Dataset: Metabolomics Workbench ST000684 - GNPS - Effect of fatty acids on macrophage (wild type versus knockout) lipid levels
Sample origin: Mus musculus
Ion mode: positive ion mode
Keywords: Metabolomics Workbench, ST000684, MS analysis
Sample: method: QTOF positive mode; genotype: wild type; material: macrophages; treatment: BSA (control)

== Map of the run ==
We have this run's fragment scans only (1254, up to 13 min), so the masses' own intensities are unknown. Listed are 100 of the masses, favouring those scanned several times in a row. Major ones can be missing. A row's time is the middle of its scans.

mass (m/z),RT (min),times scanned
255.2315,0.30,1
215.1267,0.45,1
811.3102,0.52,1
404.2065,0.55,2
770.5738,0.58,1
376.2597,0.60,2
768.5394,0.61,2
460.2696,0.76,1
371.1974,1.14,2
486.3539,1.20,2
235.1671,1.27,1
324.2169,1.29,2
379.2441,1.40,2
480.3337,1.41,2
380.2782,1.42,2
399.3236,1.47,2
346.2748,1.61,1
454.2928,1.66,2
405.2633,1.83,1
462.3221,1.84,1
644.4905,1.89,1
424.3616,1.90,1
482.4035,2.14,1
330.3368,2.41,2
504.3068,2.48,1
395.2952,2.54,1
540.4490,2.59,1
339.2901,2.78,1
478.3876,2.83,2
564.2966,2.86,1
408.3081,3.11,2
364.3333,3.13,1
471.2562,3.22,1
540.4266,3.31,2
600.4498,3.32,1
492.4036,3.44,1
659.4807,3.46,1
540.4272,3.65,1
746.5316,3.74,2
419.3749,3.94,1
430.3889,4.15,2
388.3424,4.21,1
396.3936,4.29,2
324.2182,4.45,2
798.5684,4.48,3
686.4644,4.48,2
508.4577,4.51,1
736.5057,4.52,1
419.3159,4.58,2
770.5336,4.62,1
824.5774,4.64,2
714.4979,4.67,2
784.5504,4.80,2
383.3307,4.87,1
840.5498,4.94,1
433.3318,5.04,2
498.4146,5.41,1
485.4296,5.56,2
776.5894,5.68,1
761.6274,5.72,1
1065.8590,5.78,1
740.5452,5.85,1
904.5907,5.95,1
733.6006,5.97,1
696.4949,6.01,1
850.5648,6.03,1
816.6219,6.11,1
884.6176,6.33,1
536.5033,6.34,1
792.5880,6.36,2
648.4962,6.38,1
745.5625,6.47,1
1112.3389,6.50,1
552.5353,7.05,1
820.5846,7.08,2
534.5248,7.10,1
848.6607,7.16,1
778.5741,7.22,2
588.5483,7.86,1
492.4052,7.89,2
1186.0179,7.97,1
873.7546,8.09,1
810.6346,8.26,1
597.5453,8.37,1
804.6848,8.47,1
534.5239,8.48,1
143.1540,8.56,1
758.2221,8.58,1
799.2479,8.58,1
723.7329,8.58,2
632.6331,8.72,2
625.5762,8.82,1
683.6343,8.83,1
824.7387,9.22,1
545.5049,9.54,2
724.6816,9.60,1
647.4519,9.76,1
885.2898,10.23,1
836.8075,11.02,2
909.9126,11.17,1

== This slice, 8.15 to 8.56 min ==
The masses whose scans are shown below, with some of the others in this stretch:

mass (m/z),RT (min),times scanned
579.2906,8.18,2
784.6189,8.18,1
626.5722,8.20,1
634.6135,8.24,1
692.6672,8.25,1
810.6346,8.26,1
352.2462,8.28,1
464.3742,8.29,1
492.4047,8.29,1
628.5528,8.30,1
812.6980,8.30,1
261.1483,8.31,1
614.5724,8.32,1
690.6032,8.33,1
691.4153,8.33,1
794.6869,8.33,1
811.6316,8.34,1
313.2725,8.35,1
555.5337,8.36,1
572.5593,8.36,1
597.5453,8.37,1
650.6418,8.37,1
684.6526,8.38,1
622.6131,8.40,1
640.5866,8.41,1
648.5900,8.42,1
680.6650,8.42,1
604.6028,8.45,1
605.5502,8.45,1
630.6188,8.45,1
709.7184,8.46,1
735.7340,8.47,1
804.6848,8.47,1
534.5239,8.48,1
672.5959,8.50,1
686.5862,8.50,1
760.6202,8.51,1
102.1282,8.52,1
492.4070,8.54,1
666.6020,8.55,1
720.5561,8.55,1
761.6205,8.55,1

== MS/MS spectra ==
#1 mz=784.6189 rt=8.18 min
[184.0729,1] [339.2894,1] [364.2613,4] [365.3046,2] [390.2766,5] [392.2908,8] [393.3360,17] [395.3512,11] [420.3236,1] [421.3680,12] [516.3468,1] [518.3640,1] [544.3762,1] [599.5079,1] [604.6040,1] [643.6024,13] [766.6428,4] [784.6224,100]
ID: The ion is C45H87NO7P+. Confidence 0.99. Likely class: Glycerophospholipids.
Assigned peaks:
184.0729 C5H15NO4P+
339.2894 C21H39O3+
365.3046 C23H41O3+
392.2908 C20H43NO4P+
393.3360 C25H45O3+
395.3512 C25H47O3+
421.3680 C27H49O3+
516.3468 C27H51NO6P+
544.3762 C29H55NO6P+
604.6040 C40H78NO2+
643.6024 C43H79O3+
784.6224 C45H87NO7P+ precursor

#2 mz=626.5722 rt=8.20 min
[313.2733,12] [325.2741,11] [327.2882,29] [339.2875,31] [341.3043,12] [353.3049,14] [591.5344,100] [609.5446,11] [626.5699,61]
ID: DG 35:1, C38H72O5, [M+NH4]+; diacylglycerol by its class-specific fragments.
Assigned peaks:
313.2733 C19H37O3+
325.2741 C20H37O3+
327.2882 C20H39O3+
339.2875 C21H39O3+
341.3043 C21H41O3+
353.3049 C22H41O3+
591.5344 C38H71O4+ loss of H2O + NH3
609.5446 C38H73O5+ loss of NH3
626.5699 C38H76NO5+ precursor

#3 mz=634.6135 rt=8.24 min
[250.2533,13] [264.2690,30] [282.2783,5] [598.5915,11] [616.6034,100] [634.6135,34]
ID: A weak lead: Cer 41:2;O2, C41H79NO3, [M+H]+. Confidence 0.69.
Assigned peaks:
250.2533 C17H32N+
264.2690 C18H34N+
282.2783 C18H36NO+
598.5915 C41H76NO+ loss of 2 H2O
616.6034 C41H78NO2+ loss of H2O
634.6135 C41H80NO3+ precursor

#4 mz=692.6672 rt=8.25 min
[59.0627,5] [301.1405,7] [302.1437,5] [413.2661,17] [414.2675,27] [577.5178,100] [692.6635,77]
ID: Best ion formula, uncertain: C43H86N3O3+. Another ion of the same compound would help confirm this.

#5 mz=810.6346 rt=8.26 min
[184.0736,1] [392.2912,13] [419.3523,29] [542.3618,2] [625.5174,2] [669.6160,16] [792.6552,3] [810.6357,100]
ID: A weak lead: PE O-42:4, C47H88NO7P, [M+H]+. Confidence 0.60.
Assigned peaks:
184.0736 C5H15NO4P+
392.2912 C20H43NO4P+
419.3523 C27H47O3+
542.3618 C29H53NO6P+
625.5174 C34H74O7P+
669.6160 C45H81O3+
810.6357 C47H89NO7P+ precursor

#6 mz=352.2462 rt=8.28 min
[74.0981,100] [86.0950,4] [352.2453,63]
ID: The ion is C20H34NO4+. A better scan would help confirm this.

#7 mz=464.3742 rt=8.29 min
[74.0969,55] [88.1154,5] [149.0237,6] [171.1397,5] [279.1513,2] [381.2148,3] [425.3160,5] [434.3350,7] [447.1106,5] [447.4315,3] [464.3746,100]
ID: Best ion formula, uncertain: C28H50NO4+. A better scan would help confirm this. Confidence 0.75.
Assigned peaks:
74.0969 C4H12N+
149.0237 C8H5O3+
464.3746 C28H50NO4+ precursor

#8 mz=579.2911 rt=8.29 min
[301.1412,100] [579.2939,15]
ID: Best ion formula, uncertain: C32H44NaO8+. A better scan would help confirm this. Confidence 0.80.

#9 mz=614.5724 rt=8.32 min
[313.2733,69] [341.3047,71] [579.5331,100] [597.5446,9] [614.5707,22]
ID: [M+NH4]+ of DG 16:0_18:0, C37H72O5 (rule-based lipid annotation). Branching and the place of the chain on the backbone are not determined.
Assigned peaks:
313.2733 C19H37O3+
341.3047 C21H41O3+
579.5331 C37H71O4+ loss of H2O + NH3
597.5446 C37H73O5+ loss of NH3
614.5707 C37H76NO5+ precursor

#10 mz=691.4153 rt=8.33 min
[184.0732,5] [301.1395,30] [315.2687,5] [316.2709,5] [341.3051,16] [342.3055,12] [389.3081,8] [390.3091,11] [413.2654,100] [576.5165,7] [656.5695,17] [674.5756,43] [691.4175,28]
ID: Best ion formula, uncertain: C40H60NaO8+. Confidence 0.75.
Assigned peaks:
301.1395 C16H22NaO4+
315.2687 C22H35O+
341.3051 C21H41O3+
691.4175 C40H60NaO8+ precursor

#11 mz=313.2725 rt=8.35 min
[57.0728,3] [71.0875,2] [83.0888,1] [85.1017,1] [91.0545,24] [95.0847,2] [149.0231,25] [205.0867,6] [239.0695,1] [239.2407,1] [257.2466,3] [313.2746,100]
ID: The ion is C19H37O3+. May be an in-source fragment.

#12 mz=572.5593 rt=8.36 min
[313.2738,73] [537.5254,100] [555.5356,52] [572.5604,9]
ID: Best ion formula, uncertain: C35H74NO4+.
Assigned peaks:
313.2738 C19H37O3+
537.5254 C35H69O3+ loss of H2O + NH3
555.5356 C35H71O4+ loss of NH3
572.5604 C35H74NO4+ precursor

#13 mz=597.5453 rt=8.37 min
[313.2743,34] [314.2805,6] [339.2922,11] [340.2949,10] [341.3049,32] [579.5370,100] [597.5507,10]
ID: Comes out with scan 9, and together they fit one molecule, C37H72O5, as [M+NH4]+ there and [M+H]+ here. The ion is then C37H73O5+.
Assigned peaks:
313.2743 C19H37O3+
341.3049 C21H41O3+
579.5370 C37H71O4+ loss of H2O
597.5507 C37H73O5+ precursor

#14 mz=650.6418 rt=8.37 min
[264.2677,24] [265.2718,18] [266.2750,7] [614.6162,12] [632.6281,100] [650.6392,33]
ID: The ion is C42H84NO3+. A better scan would help confirm this.

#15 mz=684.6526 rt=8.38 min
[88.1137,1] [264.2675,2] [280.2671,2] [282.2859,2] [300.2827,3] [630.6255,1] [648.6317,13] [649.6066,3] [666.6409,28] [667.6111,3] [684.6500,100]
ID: A weak lead: Cer 42:0;O4, C42H85NO5, [M+H]+. Confidence 0.55.
Assigned peaks:
264.2675 C18H34N+
648.6317 C42H82NO3+ loss of 2 H2O
666.6409 C42H84NO4+ loss of H2O
684.6500 C42H86NO5+ precursor

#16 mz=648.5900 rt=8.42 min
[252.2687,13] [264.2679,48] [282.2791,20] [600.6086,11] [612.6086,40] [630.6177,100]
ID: Best ion formula, uncertain: C41H78NO4+. A better scan would help confirm this. Some main peaks are unassigned, so the spectrum may be mixed.

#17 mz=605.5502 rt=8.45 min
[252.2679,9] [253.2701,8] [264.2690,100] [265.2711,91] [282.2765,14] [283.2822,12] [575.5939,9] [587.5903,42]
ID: Best ion formula, uncertain: C39H73O4+. Another ion of the same compound would help confirm this.

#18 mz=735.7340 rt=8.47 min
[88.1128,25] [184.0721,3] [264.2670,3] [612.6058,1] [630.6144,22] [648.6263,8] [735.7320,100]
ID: Low-mass fragments fit 88.1128 C5H14N+. Tentative formulas, best first: C47H95N2O3+, score 0.22. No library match.

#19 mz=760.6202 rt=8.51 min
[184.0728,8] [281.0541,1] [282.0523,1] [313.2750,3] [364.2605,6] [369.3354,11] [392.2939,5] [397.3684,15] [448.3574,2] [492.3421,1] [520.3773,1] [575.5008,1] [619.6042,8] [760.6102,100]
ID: The ion is C43H87NO7P+. Confidence 0.93. Likely class: Glycerophospholipids.
Assigned peaks:
184.0728 C5H15NO4P+
313.2750 C19H37O3+
369.3354 C23H45O3+
397.3684 C25H49O3+
448.3574 C24H51NO4P+
492.3421 C25H51NO6P+
520.3773 C27H55NO6P+
619.6042 C41H79O3+

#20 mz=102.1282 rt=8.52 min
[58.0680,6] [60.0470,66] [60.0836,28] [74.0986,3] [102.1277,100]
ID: Best ion formula, uncertain: C6H16N+.

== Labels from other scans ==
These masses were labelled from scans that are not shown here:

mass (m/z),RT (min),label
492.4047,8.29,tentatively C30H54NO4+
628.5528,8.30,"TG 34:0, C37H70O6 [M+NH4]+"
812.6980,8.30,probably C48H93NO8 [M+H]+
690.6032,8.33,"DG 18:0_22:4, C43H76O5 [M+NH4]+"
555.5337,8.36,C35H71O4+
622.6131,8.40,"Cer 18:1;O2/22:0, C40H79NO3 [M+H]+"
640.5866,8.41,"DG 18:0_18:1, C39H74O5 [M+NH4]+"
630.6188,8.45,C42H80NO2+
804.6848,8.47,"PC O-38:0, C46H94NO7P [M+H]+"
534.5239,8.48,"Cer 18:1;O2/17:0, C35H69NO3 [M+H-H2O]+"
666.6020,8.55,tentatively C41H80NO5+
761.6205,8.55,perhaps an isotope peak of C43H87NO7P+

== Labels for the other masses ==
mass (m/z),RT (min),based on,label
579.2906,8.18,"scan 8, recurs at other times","tentatively C32H44NaO8+ (perhaps background, or a peak's tail)"
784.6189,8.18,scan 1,C45H87NO7P+
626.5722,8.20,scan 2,"DG 35:1, C38H72O5 [M+NH4]+"
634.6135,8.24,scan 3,"tentatively Cer 41:2;O2, C41H79NO3 [M+H]+"
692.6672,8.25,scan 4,tentatively C43H86N3O3+
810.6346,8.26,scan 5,"tentatively PE O-42:4, C47H88NO7P [M+H]+"
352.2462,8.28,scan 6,probably C20H34NO4+
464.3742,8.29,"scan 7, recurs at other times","tentatively C28H50NO4+ (perhaps background, or a peak's tail)"
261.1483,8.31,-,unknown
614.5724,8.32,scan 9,"DG 16:0_18:0, C37H72O5 [M+NH4]+"
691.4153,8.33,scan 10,tentatively C40H60NaO8+
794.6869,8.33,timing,probably [M+H-H2O]+ of the molecule that gives 812.6980 (C48H93NO8)
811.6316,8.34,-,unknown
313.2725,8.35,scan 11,probably C19H37O3+
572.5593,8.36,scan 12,tentatively C35H74NO4+
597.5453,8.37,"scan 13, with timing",probably [M+H]+ of the molecule that gives 614.5724 (DG 16:0_18:0)
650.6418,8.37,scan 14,probably C42H84NO3+
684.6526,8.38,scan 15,"tentatively Cer 42:0;O4, C42H85NO5 [M+H]+"
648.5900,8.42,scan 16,tentatively C41H78NO4+ (the spectrum may be mixed)
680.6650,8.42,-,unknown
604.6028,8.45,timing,probably [M+H-H2O]+ of the molecule that gives 622.6131 (Cer 18:1;O2/22:0)
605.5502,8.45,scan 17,tentatively C39H73O4+
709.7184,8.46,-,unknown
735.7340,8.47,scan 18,unknown
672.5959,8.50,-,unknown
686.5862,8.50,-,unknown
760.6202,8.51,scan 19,C43H87NO7P+
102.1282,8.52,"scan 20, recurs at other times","tentatively C6H16N+ (perhaps background, or a peak's tail)"
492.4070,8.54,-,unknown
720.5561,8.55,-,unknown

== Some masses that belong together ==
- At 8.30 min, 2 masses probably come from one molecule, C48H93NO8: 812.6980 [M+H]+ and 794.6869 [M+H-H2O]+.
- At 8.32 min, 2 masses probably come from one molecule, DG 16:0_18:0 (C37H72O5): 614.5724 [M+NH4]+ and 597.5453 [M+H]+.
- At 8.40 min, 2 masses probably come from one molecule, Cer 18:1;O2/22:0 (C40H79NO3): 622.6131 [M+H]+ and 604.6028 [M+H-H2O]+.